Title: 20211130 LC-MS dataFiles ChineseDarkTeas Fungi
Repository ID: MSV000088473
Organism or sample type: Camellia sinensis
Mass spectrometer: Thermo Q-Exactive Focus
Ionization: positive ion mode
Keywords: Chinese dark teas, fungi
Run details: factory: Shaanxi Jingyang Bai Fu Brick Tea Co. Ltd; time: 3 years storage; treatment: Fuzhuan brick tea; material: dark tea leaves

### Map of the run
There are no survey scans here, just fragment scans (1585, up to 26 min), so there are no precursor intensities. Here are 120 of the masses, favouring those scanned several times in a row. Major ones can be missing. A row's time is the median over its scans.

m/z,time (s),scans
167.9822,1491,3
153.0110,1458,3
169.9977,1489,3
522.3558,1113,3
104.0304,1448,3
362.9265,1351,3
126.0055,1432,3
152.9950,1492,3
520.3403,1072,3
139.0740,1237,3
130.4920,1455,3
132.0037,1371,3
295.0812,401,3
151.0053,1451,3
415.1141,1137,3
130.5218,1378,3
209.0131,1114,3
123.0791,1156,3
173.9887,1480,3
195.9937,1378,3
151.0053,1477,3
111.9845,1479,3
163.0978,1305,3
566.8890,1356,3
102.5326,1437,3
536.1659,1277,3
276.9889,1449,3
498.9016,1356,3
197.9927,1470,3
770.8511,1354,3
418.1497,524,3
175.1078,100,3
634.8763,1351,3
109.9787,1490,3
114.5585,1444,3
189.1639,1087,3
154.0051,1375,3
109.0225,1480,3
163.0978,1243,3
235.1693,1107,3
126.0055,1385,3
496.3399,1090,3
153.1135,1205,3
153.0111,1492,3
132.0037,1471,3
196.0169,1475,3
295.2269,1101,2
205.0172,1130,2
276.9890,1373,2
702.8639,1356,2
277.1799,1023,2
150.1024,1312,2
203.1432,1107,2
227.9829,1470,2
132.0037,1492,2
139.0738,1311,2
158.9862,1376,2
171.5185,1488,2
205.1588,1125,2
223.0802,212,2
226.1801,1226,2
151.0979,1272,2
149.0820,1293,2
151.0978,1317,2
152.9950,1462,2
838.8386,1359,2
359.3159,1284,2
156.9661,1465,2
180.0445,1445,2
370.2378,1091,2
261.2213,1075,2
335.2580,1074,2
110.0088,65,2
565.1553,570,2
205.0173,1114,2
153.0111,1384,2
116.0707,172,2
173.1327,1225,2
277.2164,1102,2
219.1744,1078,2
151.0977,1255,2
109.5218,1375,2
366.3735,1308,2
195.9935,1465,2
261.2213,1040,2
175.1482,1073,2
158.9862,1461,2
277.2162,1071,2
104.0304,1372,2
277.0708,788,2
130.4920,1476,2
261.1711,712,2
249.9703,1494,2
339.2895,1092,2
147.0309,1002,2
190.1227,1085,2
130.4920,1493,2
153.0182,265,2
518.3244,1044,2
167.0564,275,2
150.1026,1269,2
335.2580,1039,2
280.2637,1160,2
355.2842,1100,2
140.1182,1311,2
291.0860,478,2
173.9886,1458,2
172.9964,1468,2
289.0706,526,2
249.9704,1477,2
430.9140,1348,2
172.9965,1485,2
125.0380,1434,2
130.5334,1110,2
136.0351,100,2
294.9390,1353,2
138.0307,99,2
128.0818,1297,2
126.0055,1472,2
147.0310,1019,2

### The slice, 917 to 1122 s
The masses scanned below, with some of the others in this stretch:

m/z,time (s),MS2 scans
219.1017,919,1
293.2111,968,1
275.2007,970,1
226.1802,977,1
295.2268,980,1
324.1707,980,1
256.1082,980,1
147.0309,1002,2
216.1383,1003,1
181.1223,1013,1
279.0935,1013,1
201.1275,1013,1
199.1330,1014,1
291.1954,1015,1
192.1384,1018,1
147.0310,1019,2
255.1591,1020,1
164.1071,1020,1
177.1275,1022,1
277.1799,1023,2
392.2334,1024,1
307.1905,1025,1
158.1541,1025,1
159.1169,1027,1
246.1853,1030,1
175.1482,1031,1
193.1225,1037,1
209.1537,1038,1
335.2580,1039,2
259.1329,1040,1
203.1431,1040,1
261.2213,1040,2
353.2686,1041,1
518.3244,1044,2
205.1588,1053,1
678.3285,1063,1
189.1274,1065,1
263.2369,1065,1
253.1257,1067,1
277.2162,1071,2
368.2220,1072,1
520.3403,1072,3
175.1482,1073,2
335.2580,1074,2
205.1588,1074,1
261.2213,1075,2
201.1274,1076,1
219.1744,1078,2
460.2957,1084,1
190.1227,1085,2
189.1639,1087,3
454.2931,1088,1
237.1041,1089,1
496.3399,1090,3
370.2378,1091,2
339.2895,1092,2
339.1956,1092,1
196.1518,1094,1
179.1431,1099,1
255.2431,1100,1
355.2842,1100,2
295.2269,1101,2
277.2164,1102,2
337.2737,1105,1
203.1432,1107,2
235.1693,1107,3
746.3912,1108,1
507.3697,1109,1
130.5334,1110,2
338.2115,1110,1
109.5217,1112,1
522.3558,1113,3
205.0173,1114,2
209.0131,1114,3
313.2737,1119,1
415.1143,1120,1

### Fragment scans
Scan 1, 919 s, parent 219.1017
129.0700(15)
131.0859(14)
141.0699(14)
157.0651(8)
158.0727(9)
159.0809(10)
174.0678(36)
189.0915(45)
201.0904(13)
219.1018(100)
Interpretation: Ion formula C13H15O3+; adduct and structure open. (p = 1.00).
Annotated peaks: 219.1018 C13H15O3+ (precursor) | 201.0904 C13H13O2+ (H2O lost) | 189.0915 C12H13O2+ (CH2O lost) | 174.0678 C11H10O2+• | 159.0809 C11H11O+ (C2H4O2 lost) | 158.0727 C11H10O+• | 157.0651 C11H9O+ (C2H6O2 lost) | 141.0699 C11H9+ (C2H6O3 lost) | 131.0859 C10H11+ (C3H4O3 lost) | 129.0700 C10H9+ (C3H6O3 lost)

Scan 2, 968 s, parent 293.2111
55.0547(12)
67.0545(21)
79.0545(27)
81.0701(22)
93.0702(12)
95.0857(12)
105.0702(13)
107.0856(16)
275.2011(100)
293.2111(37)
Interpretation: Ion formula C18H29O3+; adduct and structure open. (p = 1.00). Class: Fatty Acyls.
Annotated peaks: 293.2111 C18H29O3+ (precursor) | 275.2011 C18H27O2+ (H2O lost) | 107.0856 C8H11+ | 105.0702 C8H9+ | 95.0857 C7H11+ | 93.0702 C7H9+ | 81.0701 C6H9+ | 79.0545 C6H7+ | 67.0545 C5H7+ | 55.0547 C4H7+

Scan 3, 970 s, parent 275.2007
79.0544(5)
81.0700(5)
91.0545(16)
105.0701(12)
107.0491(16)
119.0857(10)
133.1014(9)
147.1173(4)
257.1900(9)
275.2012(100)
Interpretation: Ion formula C18H27O2+; adduct and structure open. (p = 1.00). Class: Fatty Acyls.
Annotated peaks: 275.2012 C18H27O2+ (precursor) | 257.1900 C18H25O+ (H2O lost) | 147.1173 C11H15+ | 133.1014 C10H13+ | 119.0857 C9H11+ | 107.0491 C7H7O+ | 105.0701 C8H9+ | 91.0545 C7H7+ | 81.0700 C6H9+ | 79.0544 C6H7+

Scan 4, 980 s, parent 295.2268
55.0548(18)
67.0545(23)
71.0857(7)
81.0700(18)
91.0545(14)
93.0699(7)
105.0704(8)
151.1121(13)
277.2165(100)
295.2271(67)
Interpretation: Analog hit: FA 18:2;O3 | [M+H-2H2O]+ | delta +2.0157 | +H2. That gives C18H31O3+. Treat the relationship as a lead only.
Annotated peaks: 295.2271 C18H31O3+ (precursor) | 277.2165 C18H29O2+ (H2O lost) | 151.1121 C10H15O+ | 105.0704 C8H9+ | 93.0699 C7H9+ | 91.0545 C7H7+ | 81.0700 C6H9+ | 71.0857 C5H11+ | 67.0545 C5H7+ | 55.0548 C4H7+

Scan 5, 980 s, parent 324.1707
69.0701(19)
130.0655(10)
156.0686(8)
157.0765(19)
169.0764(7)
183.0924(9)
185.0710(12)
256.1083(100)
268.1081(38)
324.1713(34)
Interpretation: neoechinulin A, C19H21N3O2, [M+H]+, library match (level 2). SMILES C=CC(C)(C)c1[nH]c2ccccc2c1C=C1NC(=O)C(C)NC1=O Alternative with the same formula: C=CC(C)(C)c1[nH]c2ccccc2c1Cc1[nH]c(=O)c(C)nc1O.
Annotated peaks: 324.1713 C19H22N3O2+ (precursor) | 268.1081 C15H14N3O2+ (C4H8 lost) | 256.1083 C14H14N3O2+ (C5H8 lost) | 185.0710 C11H9N2O+ | 183.0924 C12H11N2+ | 169.0764 C11H9N2+ | 157.0765 C10H9N2+ | 130.0655 C9H8N+ | 69.0701 C5H9+

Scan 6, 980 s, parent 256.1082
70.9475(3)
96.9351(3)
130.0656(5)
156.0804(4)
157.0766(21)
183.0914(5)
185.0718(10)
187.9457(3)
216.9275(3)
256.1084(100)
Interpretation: Likely formula C14H13N3O2 ([M+H]+, ion C14H14N3O2+). (p = 0.92).
Annotated peaks: 256.1084 C14H14N3O2+ (precursor) | 185.0718 C11H9N2O+ (C3H5NO lost) | 183.0914 C12H11N2+ (C2H3NO2 lost) | 157.0766 C10H9N2+ (C4H5NO2 lost) | 156.0804 C11H10N+ | 130.0656 C9H8N+
Ranked candidates for C14H13N3O2 [M+H]+: 0.17 3-(1H-indol-3-ylmethylidene)-6-methylpiperazine-2,5-dione, CC1NC(=O)C(=Cc2c[nH]c3ccccc23)NC1=O | 0.83 not listed

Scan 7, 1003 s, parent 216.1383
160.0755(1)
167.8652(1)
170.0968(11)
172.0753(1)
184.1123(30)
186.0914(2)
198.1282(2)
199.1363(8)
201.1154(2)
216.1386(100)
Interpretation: Likely formula C14H17NO ([M+H]+, ion C14H18NO+). (p = 0.87).
Annotated peaks: 216.1386 C14H18NO+ (precursor) | 199.1363 C14H17N+• | 198.1282 C14H16N+ (H2O lost) | 186.0914 C12H12NO+ (C2H6 lost) | 184.1123 C13H14N+ (CH4O lost) | 170.0968 C12H12N+ (C2H6O lost)

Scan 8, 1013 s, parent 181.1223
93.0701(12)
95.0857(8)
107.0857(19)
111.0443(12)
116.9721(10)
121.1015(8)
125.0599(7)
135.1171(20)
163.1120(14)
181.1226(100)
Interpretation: Level 2: Dihydroactinidiolide | C11H16O2 | [M+H]+ | CC1(C)CCCC2(C)OC(=O)C=C12.
Annotated peaks: 181.1226 C11H17O2+ (precursor) | 163.1120 C11H15O+ (H2O lost) | 135.1171 C10H15+ (CH2O2 lost) | 125.0599 C7H9O2+ (C4H8 lost) | 121.1015 C9H13+ (C2H4O2 lost) | 111.0443 C6H7O2+ (C5H10 lost) | 107.0857 C8H11+ (C3H6O2 lost) | 95.0857 C7H11+ (C4H6O2 lost) | 93.0701 C7H9+ (C4H8O2 lost)

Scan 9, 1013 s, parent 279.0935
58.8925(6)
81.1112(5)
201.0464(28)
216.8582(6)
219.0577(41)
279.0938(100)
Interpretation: C18H15OP, seen as [M+H]+; assigned to Triphenylphosphine oxide, O=P(c1ccccc1)(c1ccccc1)c1ccccc1.

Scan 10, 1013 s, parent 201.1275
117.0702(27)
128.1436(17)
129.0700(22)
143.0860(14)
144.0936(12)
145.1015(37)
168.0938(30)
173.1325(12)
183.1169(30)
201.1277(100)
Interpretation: Ion formula C14H17O+; adduct and structure open. (p = 0.98).
Annotated peaks: 201.1277 C14H17O+ (precursor) | 183.1169 C14H15+ (H2O lost) | 173.1325 C13H17+ (CO lost) | 168.0938 C13H12+• | 145.1015 C11H13+ (C3H4O lost) | 144.0936 C11H12+• | 143.0860 C11H11+ (C3H6O lost) | 129.0700 C10H9+ (C4H8O lost) | 117.0702 C9H9+ (C5H8O lost)

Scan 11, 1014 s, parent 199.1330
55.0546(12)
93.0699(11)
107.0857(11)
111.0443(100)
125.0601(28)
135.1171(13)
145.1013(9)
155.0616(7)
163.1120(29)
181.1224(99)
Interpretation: Ion formula C11H19O3+; adduct and structure open. (p = 1.00).
Annotated peaks: 181.1224 C11H17O2+ (H2O lost) | 163.1120 C11H15O+ (2 H2O lost) | 145.1013 C11H13+ (3 H2O lost) | 135.1171 C10H15+ (CH2O2 + H2O lost) | 125.0601 C7H9O2+ (C4H10O lost) | 111.0443 C6H7O2+ (C5H12O lost) | 107.0857 C8H11+ (C3H8O3 lost) | 93.0699 C7H9+ | 55.0546 C4H7+

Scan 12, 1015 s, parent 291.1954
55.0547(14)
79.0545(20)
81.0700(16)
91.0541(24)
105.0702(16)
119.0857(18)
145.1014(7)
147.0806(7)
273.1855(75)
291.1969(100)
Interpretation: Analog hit: Prostaglandin A1 | CCCCCC(O)C=CC1C=CC(=O)C1CCCCCCC(=O)O | [M+H-H2O]+ | delta -28.0313 | -C2H4. Ion formula C18H27O3+. The link is tentative.
Annotated peaks: 291.1969 C18H27O3+ (precursor) | 273.1855 C18H25O2+ (H2O lost) | 147.0806 C10H11O+ | 145.1014 C11H13+ | 119.0857 C9H11+ | 105.0702 C8H9+ | 91.0541 C7H7+ | 81.0700 C6H9+ | 79.0545 C6H7+ | 55.0547 C4H7+

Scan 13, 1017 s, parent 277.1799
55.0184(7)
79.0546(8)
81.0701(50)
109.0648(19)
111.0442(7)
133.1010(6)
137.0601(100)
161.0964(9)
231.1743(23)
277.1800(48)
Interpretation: Ion formula C17H25O3+; adduct and structure open. (p = 1.00).
Annotated peaks: 277.1800 C17H25O3+ (precursor) | 231.1743 C16H23O+ (CH2O2 lost) | 161.0964 C11H13O+ | 137.0601 C8H9O2+ | 133.1010 C10H13+ | 111.0442 C6H7O2+ | 109.0648 C7H9O+ | 81.0701 C6H9+ | 79.0546 C6H7+ | 55.0184 C3H3O+

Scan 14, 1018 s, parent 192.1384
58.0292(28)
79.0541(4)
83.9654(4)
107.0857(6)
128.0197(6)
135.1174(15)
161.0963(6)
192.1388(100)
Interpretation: Likely formula C12H17NO ([M+H]+, ion C12H18NO+). (p = 0.95). Class: Benzene and substituted derivatives.
Annotated peaks: 192.1388 C12H18NO+ (precursor) | 161.0963 C11H13O+ (CH5N lost) | 135.1174 C10H15+ (C2H3NO lost) | 107.0857 C8H11+ (C4H7NO lost) | 79.0541 C6H7+ | 58.0292 C2H4NO+
Ranked candidates for C12H17NO [M+H]+: 0.08 3,4-diethyl-N-methylbenzamide, CCc1ccc(C(=O)NC)cc1CC | 0.06 3,5-diethyl-N-methylbenzamide, CCc1cc(CC)cc(C(=O)NC)c1 | 0.86 not listed

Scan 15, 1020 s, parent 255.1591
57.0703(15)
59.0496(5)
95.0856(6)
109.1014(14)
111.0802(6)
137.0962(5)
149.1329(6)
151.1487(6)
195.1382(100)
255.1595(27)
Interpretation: Likely formula C14H22O4 ([M+H]+, ion C14H23O4+). (p = 0.90).
Annotated peaks: 255.1595 C14H23O4+ (precursor) | 195.1382 C12H19O2+ (C2H4O2 lost) | 151.1487 C11H19+ | 149.1329 C11H17+ | 137.0962 C9H13O+ | 111.0802 C7H11O+ | 109.1014 C8H13+ | 95.0856 C7H11+ | 59.0496 C3H7O+ | 57.0703 C4H9+

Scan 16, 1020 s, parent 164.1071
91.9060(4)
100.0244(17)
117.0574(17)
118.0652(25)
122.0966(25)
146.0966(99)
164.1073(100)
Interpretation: Likely formula C10H13NO ([M+H]+, ion C10H14NO+). (p = 0.98).
Annotated peaks: 164.1073 C10H14NO+ (precursor) | 146.0966 C10H12N+ (H2O lost) | 122.0966 C8H12N+ (C2H2O lost) | 118.0652 C8H8N+ (C2H6O lost) | 117.0574 C8H7N+•

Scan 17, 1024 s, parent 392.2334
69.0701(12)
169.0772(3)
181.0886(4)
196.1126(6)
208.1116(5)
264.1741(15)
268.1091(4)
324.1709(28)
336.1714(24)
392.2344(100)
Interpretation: Likely formula C24H29N3O2 ([M+H]+, ion C24H30N3O2+). (p = 0.89).
Annotated peaks: 392.2344 C24H30N3O2+ (precursor) | 336.1714 C20H22N3O2+ (C4H8 lost) | 324.1709 C19H22N3O2+ (C5H8 lost) | 268.1091 C15H14N3O2+ | 208.1116 C15H14N+ | 196.1126 C14H14N+ | 181.0886 C13H11N+• | 169.0772 C11H9N2+ | 69.0701 C5H9+
Ranked candidates for C24H29N3O2 [M+H]+: 0.19 isoechinulin A, C=CC(C)(C)c1[nH]c2ccc(CC=C(C)C)cc2c1C=C1NC(=O)C(C)NC1=O | 0.14 Neoechinulin D, C=CC(C)(C)c1[nH]c2cc(CC=C(C)C)ccc2c1C=C1N=C(O)C(C)N=C1O | 0.03 variecolorin G, C=CC(C)(C)c1[nH]c2c(CC=C(C)C)cccc2c1C=C1N=C(O)C(C)N=C1O | 0.64 not listed

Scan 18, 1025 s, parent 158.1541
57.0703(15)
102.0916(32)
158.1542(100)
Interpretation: Likely formula C9H19NO ([M+H]+, ion C9H20NO+). (p = 0.98).
Annotated peaks: 158.1542 C9H20NO+ (precursor) | 102.0916 C5H12NO+ (C4H8 lost) | 57.0703 C4H9+

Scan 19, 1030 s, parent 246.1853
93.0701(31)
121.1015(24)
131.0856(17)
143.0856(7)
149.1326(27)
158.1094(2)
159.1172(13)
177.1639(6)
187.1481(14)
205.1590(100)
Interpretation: Ion formula C16H24NO+; adduct and structure open. (p = 0.93).
Annotated peaks: 205.1590 C14H21O+ (C2H3N lost) | 187.1481 C14H19+ (C2H5NO lost) | 177.1639 C13H21+ (C3H3NO lost) | 159.1172 C12H15+ (C4H9NO lost) | 149.1326 C11H17+ (C5H7NO lost) | 143.0856 C11H11+ | 131.0856 C10H11+ | 121.1015 C9H13+ | 93.0701 C7H9+

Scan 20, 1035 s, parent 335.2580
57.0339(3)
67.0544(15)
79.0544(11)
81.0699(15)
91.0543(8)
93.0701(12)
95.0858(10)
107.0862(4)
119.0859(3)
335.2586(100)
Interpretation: Ion formula C21H35O3+; adduct and structure open. (p = 1.00).
Annotated peaks: 335.2586 C21H35O3+ (precursor) | 119.0859 C9H11+ | 107.0862 C8H11+ | 95.0858 C7H11+ | 93.0701 C7H9+ | 91.0543 C7H7+ | 81.0699 C6H9+ | 79.0544 C6H7+ | 67.0544 C5H7+ | 57.0339 C3H5O+

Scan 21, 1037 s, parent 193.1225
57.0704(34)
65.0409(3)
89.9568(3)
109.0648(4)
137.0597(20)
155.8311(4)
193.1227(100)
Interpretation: Likely formula C12H16O2 ([M+H]+, ion C12H17O2+). (p = 0.97).
Annotated peaks: 193.1227 C12H17O2+ (precursor) | 137.0597 C8H9O2+ (C4H8 lost) | 109.0648 C7H9O+ (C5H8O lost) | 57.0704 C4H9+
Ranked candidates for C12H16O2 [M+H]+: 0.10 3-tert-butyl-4-methoxybenzaldehyde, COc1ccc(C=O)cc1C(C)(C)C | 0.05 5-tert-butyl-2-methoxybenzaldehyde, COc1ccc(C(C)(C)C)cc1C=O | 0.85 not listed

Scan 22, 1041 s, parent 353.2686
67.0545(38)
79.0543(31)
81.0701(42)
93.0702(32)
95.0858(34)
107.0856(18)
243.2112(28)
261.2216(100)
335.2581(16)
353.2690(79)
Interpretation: A weak lead: MG 18:3, C21H36O4, [M+H]+. (p = 0.51).
Annotated peaks: 353.2690 C21H37O4+ (precursor) | 335.2581 C21H35O3+ (H2O lost) | 261.2216 C18H29O+ (C3H8O3 lost) | 243.2112 C18H27+ | 107.0856 C8H11+ | 95.0858 C7H11+ | 93.0702 C7H9+ | 81.0701 C6H9+ | 79.0543 C6H7+ | 67.0545 C5H7+

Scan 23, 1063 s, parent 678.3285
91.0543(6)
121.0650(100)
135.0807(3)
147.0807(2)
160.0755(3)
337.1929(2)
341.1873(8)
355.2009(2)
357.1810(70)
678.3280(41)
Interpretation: Small ions: 121.0650 C8H9O+, 91.0543 C7H7+.

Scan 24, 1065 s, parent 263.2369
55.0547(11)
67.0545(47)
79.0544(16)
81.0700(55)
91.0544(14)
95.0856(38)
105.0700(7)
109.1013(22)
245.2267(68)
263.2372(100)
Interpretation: Ion formula C18H31O+; adduct and structure open. (p = 1.00).
Annotated peaks: 263.2372 C18H31O+ (precursor) | 245.2267 C18H29+ (H2O lost) | 109.1013 C8H13+ | 105.0700 C8H9+ | 95.0856 C7H11+ | 91.0544 C7H7+ | 81.0700 C6H9+ | 79.0544 C6H7+ | 67.0545 C5H7+ | 55.0547 C4H7+

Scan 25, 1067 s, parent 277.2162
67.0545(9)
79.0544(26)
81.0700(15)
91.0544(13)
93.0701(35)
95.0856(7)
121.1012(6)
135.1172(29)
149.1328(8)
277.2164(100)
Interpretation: Probably FA 18:3;O, C18H30O3, as [M+H-H2O]+. (p = 0.71).
Annotated peaks: 277.2164 C18H29O2+ (precursor) | 149.1328 C11H17+ | 135.1172 C10H15+ | 121.1012 C9H13+ | 95.0856 C7H11+ | 93.0701 C7H9+ | 91.0544 C7H7+ | 81.0700 C6H9+ | 79.0544 C6H7+ | 67.0545 C5H7+

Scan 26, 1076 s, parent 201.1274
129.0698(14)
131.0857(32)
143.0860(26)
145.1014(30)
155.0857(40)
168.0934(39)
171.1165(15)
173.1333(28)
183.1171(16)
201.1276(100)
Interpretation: [M+H-H2O]+ of C14H18O2; a weak lead is Pterosin B, Cc1cc2c(c(C)c1CCO)C(=O)C(C)C2 or something close to it. (p = 0.53).
Annotated peaks: 201.1276 C14H17O+ (precursor) | 183.1171 C14H15+ (H2O lost) | 173.1333 C13H17+ (CO lost) | 171.1165 C13H15+ (CH2O lost) | 168.0934 C13H12+• | 155.0857 C12H11+ (C2H6O lost) | 145.1014 C11H13+ (C3H4O lost) | 143.0860 C11H11+ (C3H6O lost) | 131.0857 C10H11+ (C4H6O lost) | 129.0698 C10H9+ (C4H8O lost)
Ranked candidates for C14H18O2 [M+H-H2O]+: 0.42 Pterosin B, Cc1cc2c(c(C)c1CCO)C(=O)C(C)C2 | 0.58 not listed

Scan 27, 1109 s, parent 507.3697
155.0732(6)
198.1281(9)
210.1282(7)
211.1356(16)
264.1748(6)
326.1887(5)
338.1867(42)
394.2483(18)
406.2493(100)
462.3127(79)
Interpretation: Tentative formulas, best first: C31H47N4O2+ 0.10. Mass differences fit C2H7N to 462.3127.

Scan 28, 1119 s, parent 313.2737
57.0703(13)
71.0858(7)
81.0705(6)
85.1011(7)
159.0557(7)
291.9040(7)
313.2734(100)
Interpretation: Ion formula C19H37O3+; adduct and structure open. (p = 0.97).
Annotated peaks: 313.2734 C19H37O3+ (precursor) | 85.1011 C6H13+ | 81.0705 C6H9+ | 71.0858 C5H11+ | 57.0703 C4H9+

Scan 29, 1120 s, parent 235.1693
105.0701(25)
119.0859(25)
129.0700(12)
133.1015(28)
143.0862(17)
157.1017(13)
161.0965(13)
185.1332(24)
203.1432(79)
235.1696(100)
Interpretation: Likely formula C15H22O2 ([M+H]+, ion C15H23O2+). (p = 0.82).
Annotated peaks: 235.1696 C15H23O2+ (precursor) | 203.1432 C14H19O+ (CH4O lost) | 185.1332 C14H17+ | 161.0965 C11H13O+ (C4H10O lost) | 157.1017 C12H13+ | 133.1015 C10H13+ | 129.0700 C10H9+ | 119.0859 C9H11+ | 105.0701 C8H9+

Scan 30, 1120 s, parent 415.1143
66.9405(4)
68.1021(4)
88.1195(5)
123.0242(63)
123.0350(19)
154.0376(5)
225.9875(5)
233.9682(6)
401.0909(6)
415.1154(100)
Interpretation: Likely formula C26H16F2O3 ([M+H]+, ion C26H17F2O3+). A better scan would help confirm this. (p = 0.76).
Annotated peaks: 415.1154 C26H17F2O3+ (precursor) | 123.0242 C7H4FO+
Ranked candidates for C26H16F2O3 [M+H]+: 0.35 O=C(c1ccc(F)cc1)c1ccc(Oc2ccc(C(=O)c3ccc(F)cc3)cc2)cc1 | 0.04 O=C(c1ccc(Oc2ccc(C(=O)c3cccc(F)c3)cc2)cc1)c1cccc(F)c1 | 0.61 not listed

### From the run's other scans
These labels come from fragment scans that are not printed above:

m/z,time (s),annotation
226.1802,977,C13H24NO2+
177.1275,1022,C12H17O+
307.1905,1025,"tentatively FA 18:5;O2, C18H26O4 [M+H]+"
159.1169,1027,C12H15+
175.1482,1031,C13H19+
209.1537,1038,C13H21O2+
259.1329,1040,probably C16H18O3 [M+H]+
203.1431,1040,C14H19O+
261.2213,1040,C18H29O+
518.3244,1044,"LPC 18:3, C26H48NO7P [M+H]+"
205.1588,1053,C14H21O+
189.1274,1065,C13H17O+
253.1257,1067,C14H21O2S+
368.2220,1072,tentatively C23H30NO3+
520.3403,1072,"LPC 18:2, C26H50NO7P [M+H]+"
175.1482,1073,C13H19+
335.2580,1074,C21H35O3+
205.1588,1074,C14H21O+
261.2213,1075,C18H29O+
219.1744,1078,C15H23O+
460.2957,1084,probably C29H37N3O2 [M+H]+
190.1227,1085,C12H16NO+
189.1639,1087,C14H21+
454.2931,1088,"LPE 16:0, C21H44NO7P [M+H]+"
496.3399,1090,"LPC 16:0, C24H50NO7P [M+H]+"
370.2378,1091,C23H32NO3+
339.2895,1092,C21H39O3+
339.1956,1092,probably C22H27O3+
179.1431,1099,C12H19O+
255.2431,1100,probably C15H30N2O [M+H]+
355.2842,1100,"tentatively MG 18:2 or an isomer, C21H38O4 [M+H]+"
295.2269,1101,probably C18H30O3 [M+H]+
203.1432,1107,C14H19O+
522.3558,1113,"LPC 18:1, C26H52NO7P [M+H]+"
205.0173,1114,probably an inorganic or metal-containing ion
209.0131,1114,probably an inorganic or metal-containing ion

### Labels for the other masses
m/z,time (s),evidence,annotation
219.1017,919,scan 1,C13H15O3+
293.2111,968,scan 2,C18H29O3+
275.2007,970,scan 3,C18H27O2+
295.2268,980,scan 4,C18H31O3+
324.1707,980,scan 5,"putatively neoechinulin A or an isomer, C19H21N3O2 [M+H]+"
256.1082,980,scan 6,probably C14H13N3O2 [M+H]+
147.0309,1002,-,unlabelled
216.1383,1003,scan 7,probably C14H17NO [M+H]+
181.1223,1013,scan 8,"putatively Dihydroactinidiolide, C11H16O2 [M+H]+"
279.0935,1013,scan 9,"likely Triphenylphosphine oxide, C18H15OP [M+H]+, usually a lab contaminant"
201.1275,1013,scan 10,C14H17O+
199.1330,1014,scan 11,C11H19O3+
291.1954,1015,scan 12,C18H27O3+
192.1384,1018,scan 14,probably C12H17NO [M+H]+
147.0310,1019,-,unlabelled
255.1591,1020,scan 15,probably C14H22O4 [M+H]+
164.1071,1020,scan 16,probably C10H13NO [M+H]+
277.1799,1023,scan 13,C17H25O3+
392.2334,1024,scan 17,probably C24H29N3O2 [M+H]+
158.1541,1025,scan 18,probably C9H19NO [M+H]+
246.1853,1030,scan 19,C16H24NO+
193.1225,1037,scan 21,probably C12H16O2 [M+H]+
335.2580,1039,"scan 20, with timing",probably [M+H-H2O]+ of the molecule that gives 353.2686 (tentatively MG 18:3)
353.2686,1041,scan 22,"tentatively MG 18:3, C21H36O4 [M+H]+"
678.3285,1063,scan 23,unlabelled
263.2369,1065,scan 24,C18H31O+
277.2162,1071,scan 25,"likely FA 18:3;O, C18H30O3 [M+H-H2O]+"
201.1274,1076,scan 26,"tentatively Pterosin B or an isomer, C14H18O2 [M+H-H2O]+"
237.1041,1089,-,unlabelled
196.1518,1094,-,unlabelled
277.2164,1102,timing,probably [M+H-H2O]+ of the molecule that gives 295.2269 (C18H30O3)
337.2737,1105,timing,probably [M+H-H2O]+ of the molecule that gives 355.2842 (tentatively MG 18:2 or an isomer)
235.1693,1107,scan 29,probably C15H22O2 [M+H]+
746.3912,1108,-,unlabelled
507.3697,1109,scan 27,unlabelled
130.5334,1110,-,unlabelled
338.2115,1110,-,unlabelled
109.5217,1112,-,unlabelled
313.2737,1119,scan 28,C19H37O3+
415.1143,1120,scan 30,probably C26H16F2O3 [M+H]+

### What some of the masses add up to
- At 1041 s, 2 masses probably come from one molecule, tentatively MG 18:3 (C21H36O4): 353.2686 [M+H]+ and 335.2580 [M+H-H2O]+.
- At 1100 s, 2 masses probably come from one molecule, tentatively MG 18:2 or an isomer (C21H38O4): 355.2842 [M+H]+ and 337.2737 [M+H-H2O]+.
- At 1101 s, 2 masses probably come from one molecule, C18H30O3: 295.2269 [M+H]+ and 277.2164 [M+H-H2O]+.